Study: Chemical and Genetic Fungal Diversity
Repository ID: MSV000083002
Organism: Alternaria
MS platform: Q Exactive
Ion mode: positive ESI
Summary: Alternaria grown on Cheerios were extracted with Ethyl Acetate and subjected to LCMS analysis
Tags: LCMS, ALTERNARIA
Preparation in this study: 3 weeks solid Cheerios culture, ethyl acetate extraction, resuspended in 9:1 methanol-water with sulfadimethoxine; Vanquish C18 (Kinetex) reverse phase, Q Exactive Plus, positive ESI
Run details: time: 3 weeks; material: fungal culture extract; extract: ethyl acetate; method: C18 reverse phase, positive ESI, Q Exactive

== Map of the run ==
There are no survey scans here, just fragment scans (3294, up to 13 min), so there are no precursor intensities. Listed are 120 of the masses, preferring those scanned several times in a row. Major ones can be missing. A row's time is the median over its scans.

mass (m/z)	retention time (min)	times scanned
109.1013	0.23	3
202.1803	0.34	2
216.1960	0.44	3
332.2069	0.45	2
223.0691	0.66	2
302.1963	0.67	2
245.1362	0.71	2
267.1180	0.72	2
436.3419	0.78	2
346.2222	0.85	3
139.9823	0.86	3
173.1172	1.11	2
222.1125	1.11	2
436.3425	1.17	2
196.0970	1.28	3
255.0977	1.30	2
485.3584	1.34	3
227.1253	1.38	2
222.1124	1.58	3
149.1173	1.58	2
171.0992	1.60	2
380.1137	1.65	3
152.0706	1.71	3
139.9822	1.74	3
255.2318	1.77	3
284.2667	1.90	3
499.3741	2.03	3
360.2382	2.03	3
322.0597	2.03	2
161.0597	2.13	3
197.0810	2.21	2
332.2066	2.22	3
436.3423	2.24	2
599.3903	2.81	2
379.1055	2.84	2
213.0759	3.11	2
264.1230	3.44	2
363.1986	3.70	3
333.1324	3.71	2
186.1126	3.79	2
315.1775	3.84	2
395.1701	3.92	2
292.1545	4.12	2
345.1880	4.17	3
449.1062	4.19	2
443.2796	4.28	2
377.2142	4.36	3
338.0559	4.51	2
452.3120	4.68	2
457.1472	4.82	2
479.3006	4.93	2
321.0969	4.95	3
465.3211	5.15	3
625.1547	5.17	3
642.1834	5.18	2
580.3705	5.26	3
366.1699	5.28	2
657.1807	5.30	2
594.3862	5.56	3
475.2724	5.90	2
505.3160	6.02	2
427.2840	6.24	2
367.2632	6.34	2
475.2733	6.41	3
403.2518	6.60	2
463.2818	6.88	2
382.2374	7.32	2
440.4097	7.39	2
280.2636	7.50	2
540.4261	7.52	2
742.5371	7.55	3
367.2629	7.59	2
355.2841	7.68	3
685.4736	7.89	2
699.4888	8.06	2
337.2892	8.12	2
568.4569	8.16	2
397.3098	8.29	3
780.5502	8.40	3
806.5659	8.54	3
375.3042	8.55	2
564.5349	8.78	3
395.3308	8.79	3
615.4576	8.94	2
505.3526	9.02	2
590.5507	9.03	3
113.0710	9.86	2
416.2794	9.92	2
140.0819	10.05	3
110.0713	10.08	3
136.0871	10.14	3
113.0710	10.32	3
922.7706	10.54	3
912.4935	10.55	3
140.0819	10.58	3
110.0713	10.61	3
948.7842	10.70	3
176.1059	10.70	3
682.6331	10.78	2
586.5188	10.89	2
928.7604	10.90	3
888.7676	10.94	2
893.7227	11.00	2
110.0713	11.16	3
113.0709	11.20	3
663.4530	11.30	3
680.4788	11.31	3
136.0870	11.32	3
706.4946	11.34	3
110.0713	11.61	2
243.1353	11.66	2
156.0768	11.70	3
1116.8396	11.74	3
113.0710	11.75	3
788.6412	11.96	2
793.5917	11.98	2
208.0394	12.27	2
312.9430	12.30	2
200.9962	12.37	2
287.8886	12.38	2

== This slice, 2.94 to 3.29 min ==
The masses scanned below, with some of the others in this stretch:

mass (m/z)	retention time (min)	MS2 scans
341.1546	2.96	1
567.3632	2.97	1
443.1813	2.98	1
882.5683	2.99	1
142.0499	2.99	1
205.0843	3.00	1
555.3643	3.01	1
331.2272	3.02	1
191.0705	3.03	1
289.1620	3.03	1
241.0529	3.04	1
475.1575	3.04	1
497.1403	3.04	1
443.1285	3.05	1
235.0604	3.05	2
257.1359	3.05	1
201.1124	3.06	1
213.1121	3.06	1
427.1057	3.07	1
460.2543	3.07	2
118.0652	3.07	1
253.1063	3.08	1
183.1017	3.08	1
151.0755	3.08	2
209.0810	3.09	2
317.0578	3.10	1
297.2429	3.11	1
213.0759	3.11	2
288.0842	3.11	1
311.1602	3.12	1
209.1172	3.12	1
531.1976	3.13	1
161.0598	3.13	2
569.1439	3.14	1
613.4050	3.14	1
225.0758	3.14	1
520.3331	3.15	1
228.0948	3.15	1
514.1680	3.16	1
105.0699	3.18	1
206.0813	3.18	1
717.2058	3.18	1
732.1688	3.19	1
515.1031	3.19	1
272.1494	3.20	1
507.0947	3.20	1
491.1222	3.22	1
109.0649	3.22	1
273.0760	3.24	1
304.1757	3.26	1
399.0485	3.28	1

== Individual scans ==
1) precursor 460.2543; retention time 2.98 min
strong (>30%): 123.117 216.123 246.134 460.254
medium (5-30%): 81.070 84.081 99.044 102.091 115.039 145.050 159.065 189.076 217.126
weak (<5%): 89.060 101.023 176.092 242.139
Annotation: Tentative composition C22H38NO9+.
Peak assignments: m/z 460.254 precursor; m/z 246.134 C11H20NO5+; m/z 242.139 C12H20NO4+; m/z 216.123 C10H18NO4+; m/z 189.076 C8H13O5+; m/z 176.092 C7H14NO4+; m/z 159.065 C7H11O4+; m/z 145.050 C6H9O4+; m/z 123.117 C9H15+; m/z 115.039 C5H7O3+; m/z 102.091 C5H12NO+; m/z 101.023 C4H5O3+; m/z 99.044 C5H7O2+; m/z 89.060 C4H9O2+; m/z 84.081 C5H10N+; m/z 81.070 C6H9+

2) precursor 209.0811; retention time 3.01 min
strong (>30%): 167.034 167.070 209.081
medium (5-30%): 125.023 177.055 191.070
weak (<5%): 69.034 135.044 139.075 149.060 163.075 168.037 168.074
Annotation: Composition C11H13O4+; not identified further.
Peak assignments: m/z 209.081 precursor; m/z 191.070 C11H11O3+ (loss of H2O); m/z 177.055 C10H9O3+ (loss of CH4O); m/z 167.070 C9H11O3+ (loss of C2H2O); m/z 167.034 C8H7O4+ (loss of C3H6); m/z 163.075 C10H11O2+ (loss of CH2O2); m/z 149.060 C9H9O2+ (loss of C2H4O2); m/z 139.075 C8H11O2+ (loss of C3H2O2); m/z 135.044 C8H7O2+ (loss of C3H6O2); m/z 125.023 C6H5O3+ (loss of C5H8O); m/z 69.034 C4H5O+

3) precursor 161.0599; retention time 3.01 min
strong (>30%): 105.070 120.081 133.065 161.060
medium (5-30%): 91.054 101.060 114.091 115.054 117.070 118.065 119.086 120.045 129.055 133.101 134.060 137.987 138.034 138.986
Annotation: Neutral losses: CO to 133.065, CO2 to 117.070, CH2O2 to 115.054. Low-mass fragments fit 117.070 C9H9+, 115.054 C9H7+, 114.091 C6H12NO+, 105.070 C8H9+, 91.054 C7H7+.

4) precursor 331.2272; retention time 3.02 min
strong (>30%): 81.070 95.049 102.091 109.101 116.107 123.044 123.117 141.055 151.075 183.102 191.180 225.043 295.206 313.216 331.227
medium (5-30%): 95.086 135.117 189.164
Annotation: Neutral losses: H2O to 313.216, 2 H2O to 295.206. Low-mass fragments fit 141.055 C7H9O3+, 135.117 C10H15+, 123.117 C9H15+, 123.044 C7H7O2+, 116.107 C6H14NO+, 109.101 C8H13+, 102.091 C5H12NO+, 95.086 C7H11+, 95.049 C6H7O+, 81.070 C6H9+.

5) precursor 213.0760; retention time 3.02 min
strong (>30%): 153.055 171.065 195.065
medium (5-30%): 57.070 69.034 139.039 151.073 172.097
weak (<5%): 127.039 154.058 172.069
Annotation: Ion C10H13O5+, likely [M+H]+ of C10H12O5; structure open.
Peak assignments: m/z 195.065 C10H11O4+ (loss of H2O); m/z 171.065 C8H11O4+ (loss of C2H2O); m/z 153.055 C8H9O3+ (loss of C2H4O2); m/z 139.039 C7H7O3+ (loss of C3H6O2); m/z 127.039 C6H7O3+ (loss of C4H6O2); m/z 69.034 C4H5O+; m/z 57.070 C4H9+
Structure candidates for C10H12O5 [M+H]+, most likely first: Asperlin, CC(=O)OC1C=CC(=O)OC1C1OC1C, p=36%; (5-oxo-4,10-dioxatricyclo[5.2.1.02,6]decan-8-yl) acetate, CC(=O)OC1CC2OC1C1C(=O)OCC21, p=4%; CC(=O)OC1CC2OC(=O)CC2C1C=O, p=3%; none of these, p=57%

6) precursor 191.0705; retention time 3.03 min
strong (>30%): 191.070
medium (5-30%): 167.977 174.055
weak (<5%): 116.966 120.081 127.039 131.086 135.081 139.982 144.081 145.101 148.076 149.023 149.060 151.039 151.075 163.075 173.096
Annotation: Neutral losses: CO to 163.075, C2H2O to 149.060, C3H6 to 149.023. Low-mass fragments fit 135.081 C9H11O+, 131.086 C10H11+.

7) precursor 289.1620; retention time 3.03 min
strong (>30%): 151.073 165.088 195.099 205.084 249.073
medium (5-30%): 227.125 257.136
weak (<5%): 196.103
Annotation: Ion C10H21N6O4+, likely [M+H]+ of C10H20N6O4; structure open. Likely class: Organooxygen compounds.
Peak assignments: m/z 257.136 C9H17N6O3+ (loss of CH4O); m/z 227.125 C8H15N6O2+ (loss of C2H6O2); m/z 205.084 C8H9N6O+; m/z 195.099 C7H11N6O+
Structure candidates for C10H20N6O4 [M+H]+, most likely first: COCN(CO)c1nc(N)nc(N(COC)COC)n1, p=50%; COCNc1nc(NCOC)nc(N(CO)COC)n1, p=13%; none of these, p=37%

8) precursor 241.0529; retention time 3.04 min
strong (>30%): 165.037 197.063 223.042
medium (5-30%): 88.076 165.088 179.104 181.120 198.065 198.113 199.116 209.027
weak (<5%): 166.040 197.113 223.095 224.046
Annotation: Ranked ion formulas (unconfirmed): C11H13O4S+, score 0.86. Top candidate: [M+H]+ of C11H12O4S. Assuming C11H13O4S+: fragment formulas: 223.042 C11H11O3S+, 209.027 C10H9O3S+, 197.063 C10H13O2S+, 165.037 C9H9OS+. Neutral losses: H2O to 223.042, CO2 to 197.063.

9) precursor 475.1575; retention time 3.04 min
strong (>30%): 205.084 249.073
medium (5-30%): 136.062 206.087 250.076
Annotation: Tentative composition C22H28NaO10+.
Peak assignments: m/z 249.073 C11H14NaO5+; m/z 205.084 C10H14NaO3+

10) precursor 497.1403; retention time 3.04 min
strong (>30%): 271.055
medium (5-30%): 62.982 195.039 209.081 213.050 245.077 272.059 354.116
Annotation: Ranked ion formulas (unconfirmed): C21H25N2O12+, score 0.83. Top candidate: [M+H]+ of C21H24N2O12. Assuming C21H25N2O12+: peaks explained: 271.055 C10H11N2O7+, 245.077 C9H13N2O6+, 213.050 C8H9N2O5+, 209.081 C11H13O4+, 195.039 C8H7N2O4+.

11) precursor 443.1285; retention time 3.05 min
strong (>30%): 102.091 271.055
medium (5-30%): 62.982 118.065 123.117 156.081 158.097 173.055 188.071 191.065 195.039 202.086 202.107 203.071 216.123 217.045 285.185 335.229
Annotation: Low-mass fragments fit 158.097 C11H12N+, 156.081 C11H10N+, 123.117 C9H15+, 118.065 C8H8N+, 102.091 C5H12NO+.

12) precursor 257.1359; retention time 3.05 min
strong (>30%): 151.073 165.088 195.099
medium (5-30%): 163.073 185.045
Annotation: Tentative composition C9H17N6O3+.
Peak assignments: m/z 195.099 C7H11N6O+ (loss of C2H6O2); m/z 165.088 C6H9N6+ (loss of C3H8O3); m/z 163.073 C6H7N6+
Structure candidates for C9H16N6O3 [M+H]+, most likely first: COCNc1nc(NCC=O)nc(NCOC)n1, p=11%; N-[4,6-bis(methoxymethylamino)-1,3,5-triazin-2-yl]acetamide, COCNc1nc(NCOC)nc(NC(C)=O)n1, p=5%; none of these, p=84%

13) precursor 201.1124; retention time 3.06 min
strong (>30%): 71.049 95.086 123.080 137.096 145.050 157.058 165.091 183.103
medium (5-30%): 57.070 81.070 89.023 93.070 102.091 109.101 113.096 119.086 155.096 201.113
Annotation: Neutral losses: H2O to 183.103, 2 H2O to 165.091, C4H8 to 145.050, CH2O2 + H2O to 137.096. Low-mass fragments fit 145.050 C6H9O4+, 137.096 C9H13O+, 123.080 C8H11O+, 113.096 C7H13O+, 109.101 C8H13+, 95.086 C7H11+, 93.070 C7H9+, 89.023 C3H5O3+, 81.070 C6H9+, 71.049 C4H7O+, 57.070 C4H9+.

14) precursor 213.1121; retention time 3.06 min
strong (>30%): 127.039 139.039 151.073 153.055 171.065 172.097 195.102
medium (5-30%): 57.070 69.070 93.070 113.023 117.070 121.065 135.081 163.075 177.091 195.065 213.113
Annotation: Composition C11H17O4+; not identified further.
Peak assignments: m/z 213.113 precursor; m/z 195.102 C11H15O3+ (loss of H2O); m/z 177.091 C11H13O2+ (loss of 2 H2O); m/z 171.065 C8H11O4+ (loss of C3H6); m/z 163.075 C10H11O2+; m/z 153.055 C8H9O3+ (loss of C3H8O); m/z 139.039 C7H7O3+ (loss of C4H10O); m/z 135.081 C9H11O+ (loss of C2H6O3); m/z 127.039 C6H7O3+ (loss of C5H10O); m/z 121.065 C8H9O+ (loss of C3H8O3); m/z 117.070 C9H9+; m/z 113.023 C5H5O3+; m/z 93.070 C7H9+; m/z 69.070 C5H9+; m/z 57.070 C4H9+

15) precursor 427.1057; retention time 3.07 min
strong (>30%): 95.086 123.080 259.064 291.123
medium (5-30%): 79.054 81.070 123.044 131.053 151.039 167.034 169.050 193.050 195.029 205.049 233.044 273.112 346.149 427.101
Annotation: Ion C19H23O9S+, likely [M+H]+ of C19H22O9S; structure open. Likely class: Macrolides and analogues.
Peak assignments: m/z 427.101 precursor; m/z 291.123 C16H19O5+; m/z 273.112 C16H17O4+; m/z 259.064 C11H15O5S+; m/z 233.044 C12H9O5+; m/z 205.049 C11H9O4+; m/z 195.029 C9H7O5+; m/z 193.050 C10H9O4+; m/z 169.050 C8H9O4+; m/z 167.034 C8H7O4+; m/z 151.039 C8H7O3+; m/z 131.053 C6H11OS+; m/z 123.080 C8H11O+; m/z 123.044 C7H7O2+; m/z 95.086 C7H11+; m/z 81.070 C6H9+; m/z 79.054 C6H7+
Structure candidates for C19H22O9S [M+H]+, most likely first: CC1CCCC(S(=O)CC(=O)C(=O)O)CC(=O)c2c(O)cc(O)cc2CC(=O)O1 (in silico), p=7%; Cyclosulfoxicurvularin, CC1CCCC2C(C(=O)c3c(O)cc(O)cc3CC(=O)O1)C(O)(C(=O)O)C[S+]2[O-], p=5%; none of these, p=88%

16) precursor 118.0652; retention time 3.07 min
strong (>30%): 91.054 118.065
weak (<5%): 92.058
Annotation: Composition C8H8N+; not identified further.
Peak assignments: m/z 118.065 precursor; m/z 91.054 C7H7+ (loss of HCN)

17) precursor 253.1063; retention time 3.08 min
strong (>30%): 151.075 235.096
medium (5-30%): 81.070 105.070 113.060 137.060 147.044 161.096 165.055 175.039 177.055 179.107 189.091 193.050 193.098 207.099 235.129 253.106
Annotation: Ion C13H17O5+, likely [M+H]+ of C13H16O5; structure open.
Peak assignments: m/z 253.106 precursor; m/z 235.096 C13H15O4+ (loss of H2O); m/z 193.050 C10H9O4+ (loss of C3H8O); m/z 189.091 C12H13O2+ (loss of CH2O2 + H2O); m/z 179.107 C11H15O2+ (loss of C2H2O3); m/z 177.055 C10H9O3+ (loss of C3H8O2); m/z 175.039 C10H7O3+; m/z 165.055 C9H9O3+ (loss of C4H8O2); m/z 161.096 C11H13O+ (loss of C2H4O4); m/z 151.075 C9H11O2+; m/z 147.044 C9H7O2+; m/z 137.060 C8H9O2+; m/z 113.060 C6H9O2+; m/z 105.070 C8H9+; m/z 81.070 C6H9+

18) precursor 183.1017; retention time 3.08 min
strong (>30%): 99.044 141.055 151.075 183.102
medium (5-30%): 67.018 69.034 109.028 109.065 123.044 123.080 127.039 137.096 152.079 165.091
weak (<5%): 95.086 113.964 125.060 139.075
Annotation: Composition C10H15O3+; not identified further.
Peak assignments: m/z 183.102 precursor; m/z 165.091 C10H13O2+ (loss of H2O); m/z 151.075 C9H11O2+ (loss of CH4O); m/z 141.055 C7H9O3+ (loss of C3H6); m/z 139.075 C8H11O2+ (loss of C2H4O); m/z 137.096 C9H13O+ (loss of CH2O2); m/z 127.039 C6H7O3+ (loss of C4H8); m/z 125.060 C7H9O2+ (loss of C3H6O); m/z 123.080 C8H11O+ (loss of C2H4O2); m/z 123.044 C7H7O2+ (loss of C3H8O); m/z 109.065 C7H9O+ (loss of C3H6O2); m/z 109.028 C6H5O2+ (loss of C4H10O); m/z 99.044 C5H7O2+ (loss of C5H8O); m/z 95.086 C7H11+ (loss of C3H4O3); m/z 69.034 C4H5O+; m/z 67.018 C4H3O+

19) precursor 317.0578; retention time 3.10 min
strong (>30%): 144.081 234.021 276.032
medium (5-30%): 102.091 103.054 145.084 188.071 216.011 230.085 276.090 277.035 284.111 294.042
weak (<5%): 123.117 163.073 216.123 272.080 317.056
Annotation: Low-mass fragments fit 144.081 C10H10N+, 103.054 C8H7+, 102.091 C5H12NO+.

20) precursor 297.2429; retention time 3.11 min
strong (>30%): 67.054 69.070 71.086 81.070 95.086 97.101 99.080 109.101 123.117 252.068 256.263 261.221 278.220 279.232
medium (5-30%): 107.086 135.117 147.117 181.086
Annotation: Neutral losses: H2O to 279.232, 2 H2O to 261.221. Low-mass fragments fit 135.117 C10H15+, 123.117 C9H15+, 109.101 C8H13+, 107.086 C8H11+, 99.080 C6H11O+, 97.101 C7H13+, 95.086 C7H11+, 81.070 C6H9+, 71.086 C5H11+, 69.070 C5H9+, 67.054 C5H7+.

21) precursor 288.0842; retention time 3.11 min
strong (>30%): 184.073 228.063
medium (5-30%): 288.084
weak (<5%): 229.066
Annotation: Ranked ion formulas (unconfirmed): C8H19NO8P+, score 0.48; C13H15NNaO5+, score 0.13. Neutral losses: C2H4O2 to 228.063.

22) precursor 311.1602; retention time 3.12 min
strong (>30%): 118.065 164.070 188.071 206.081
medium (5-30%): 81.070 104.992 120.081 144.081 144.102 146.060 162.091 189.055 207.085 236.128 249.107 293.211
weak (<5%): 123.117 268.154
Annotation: Tentative composition C15H23N2O5+.
Peak assignments: m/z 268.154 C14H22NO4+ (loss of HNCO); m/z 236.128 C13H18NO3+ (loss of C2H5NO2); m/z 206.081 C11H12NO3+; m/z 164.070 C9H10NO2+; m/z 162.091 C10H12NO+; m/z 146.060 C9H8NO+; m/z 144.102 C7H14NO2+; m/z 144.081 C10H10N+; m/z 123.117 C9H15+; m/z 120.081 C8H10N+; m/z 118.065 C8H8N+; m/z 81.070 C6H9+

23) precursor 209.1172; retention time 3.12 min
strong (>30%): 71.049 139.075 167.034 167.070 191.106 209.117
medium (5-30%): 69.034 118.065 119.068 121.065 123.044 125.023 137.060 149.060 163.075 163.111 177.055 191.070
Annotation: Composition C12H17O3+; not identified further.
Peak assignments: m/z 209.117 precursor; m/z 191.106 C12H15O2+ (loss of H2O); m/z 167.070 C9H11O3+ (loss of C3H6); m/z 163.111 C11H15O+ (loss of CH2O2); m/z 163.075 C10H11O2+ (loss of C2H6O); m/z 149.060 C9H9O2+ (loss of C3H8O); m/z 139.075 C8H11O2+ (loss of C4H6O); m/z 137.060 C8H9O2+ (loss of C4H8O); m/z 125.023 C6H5O3+ (loss of C6H12); m/z 123.044 C7H7O2+ (loss of C5H10O); m/z 121.065 C8H9O+ (loss of C4H8O2); m/z 71.049 C4H7O+; m/z 69.034 C4H5O+

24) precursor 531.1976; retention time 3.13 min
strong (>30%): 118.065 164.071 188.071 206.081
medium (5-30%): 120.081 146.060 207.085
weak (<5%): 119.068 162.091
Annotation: Low-mass fragments fit 120.081 C8H10N+, 118.065 C8H8N+.

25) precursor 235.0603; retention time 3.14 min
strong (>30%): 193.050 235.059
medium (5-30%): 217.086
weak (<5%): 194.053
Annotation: Tentative composition C12H11O5+.
Peak assignments: m/z 235.059 precursor; m/z 193.050 C10H9O4+ (loss of C2H2O)

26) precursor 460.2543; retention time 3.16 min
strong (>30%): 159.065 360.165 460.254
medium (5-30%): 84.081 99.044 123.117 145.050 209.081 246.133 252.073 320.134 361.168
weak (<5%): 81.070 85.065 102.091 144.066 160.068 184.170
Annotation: Ion C22H38NO9+, likely [M+H]+ of C22H37NO9; structure open.
Peak assignments: m/z 460.254 precursor; m/z 360.165 C16H26NO8+; m/z 320.134 C13H22NO8+; m/z 246.133 C11H20NO5+; m/z 209.081 C11H13O4+; m/z 184.170 C11H22NO+; m/z 159.065 C7H11O4+; m/z 145.050 C6H9O4+; m/z 144.066 C6H10NO3+; m/z 123.117 C9H15+; m/z 102.091 C5H12NO+; m/z 99.044 C5H7O2+; m/z 85.065 C5H9O+; m/z 84.081 C5H10N+; m/z 81.070 C6H9+
Structure candidates for C22H37NO9 [M+H]+, most likely first: COC(=O)CCC(=O)OCCOC(=O)CCC(=O)OCCN1C(C)(C)CC(O)CC1(C)C (in silico), p=18%; none of these, p=82%

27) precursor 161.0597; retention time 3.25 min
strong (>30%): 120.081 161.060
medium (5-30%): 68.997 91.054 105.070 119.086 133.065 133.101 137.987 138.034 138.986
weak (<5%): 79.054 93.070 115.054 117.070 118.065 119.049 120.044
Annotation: Neutral losses: CO to 133.065. Low-mass fragments fit 117.070 C9H9+, 115.054 C9H7+, 105.070 C8H9+, 91.054 C7H7+, 79.054 C6H7+.

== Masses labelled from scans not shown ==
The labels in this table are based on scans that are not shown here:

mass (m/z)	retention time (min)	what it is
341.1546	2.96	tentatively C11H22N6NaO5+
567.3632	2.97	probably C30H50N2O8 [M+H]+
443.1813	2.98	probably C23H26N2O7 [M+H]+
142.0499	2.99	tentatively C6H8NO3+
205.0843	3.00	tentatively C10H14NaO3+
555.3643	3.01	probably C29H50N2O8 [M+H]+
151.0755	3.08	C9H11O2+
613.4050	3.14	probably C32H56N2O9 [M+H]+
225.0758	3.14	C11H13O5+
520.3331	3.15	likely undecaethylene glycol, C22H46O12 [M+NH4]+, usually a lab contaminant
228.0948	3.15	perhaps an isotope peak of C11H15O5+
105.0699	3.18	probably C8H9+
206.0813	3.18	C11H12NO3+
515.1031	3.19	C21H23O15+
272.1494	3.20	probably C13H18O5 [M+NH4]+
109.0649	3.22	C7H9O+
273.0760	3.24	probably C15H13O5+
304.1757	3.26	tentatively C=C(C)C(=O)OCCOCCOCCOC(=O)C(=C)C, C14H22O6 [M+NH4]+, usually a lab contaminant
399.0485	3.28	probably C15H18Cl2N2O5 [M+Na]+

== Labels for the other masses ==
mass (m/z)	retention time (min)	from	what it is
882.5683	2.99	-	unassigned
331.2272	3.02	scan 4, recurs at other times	unassigned (perhaps background, or a peak's tail)
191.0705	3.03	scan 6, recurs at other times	unassigned (perhaps background, or a peak's tail)
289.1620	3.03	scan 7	probably C10H20N6O4 [M+H]+
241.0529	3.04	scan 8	unassigned
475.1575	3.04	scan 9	tentatively C22H28NaO10+
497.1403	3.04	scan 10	unassigned
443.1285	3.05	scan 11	unassigned
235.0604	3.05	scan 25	tentatively C12H11O5+
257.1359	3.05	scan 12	tentatively C9H17N6O3+
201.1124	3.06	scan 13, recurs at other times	unassigned (perhaps background, or a peak's tail)
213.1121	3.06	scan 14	C11H17O4+
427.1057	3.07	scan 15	probably C19H22O9S [M+H]+
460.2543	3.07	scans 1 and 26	probably C22H37NO9 [M+H]+
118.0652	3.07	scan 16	C8H8N+
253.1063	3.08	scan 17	probably C13H16O5 [M+H]+
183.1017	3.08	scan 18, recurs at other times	C10H15O3+ (perhaps background, or a peak's tail)
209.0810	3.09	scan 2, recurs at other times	C11H13O4+ (perhaps background, or a peak's tail)
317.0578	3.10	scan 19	unassigned
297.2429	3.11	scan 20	unassigned
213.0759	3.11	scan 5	probably C10H12O5 [M+H]+
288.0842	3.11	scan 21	unassigned
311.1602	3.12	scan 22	tentatively C15H23N2O5+
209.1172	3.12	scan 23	C12H17O3+
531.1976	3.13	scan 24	unassigned
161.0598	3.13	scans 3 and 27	unassigned
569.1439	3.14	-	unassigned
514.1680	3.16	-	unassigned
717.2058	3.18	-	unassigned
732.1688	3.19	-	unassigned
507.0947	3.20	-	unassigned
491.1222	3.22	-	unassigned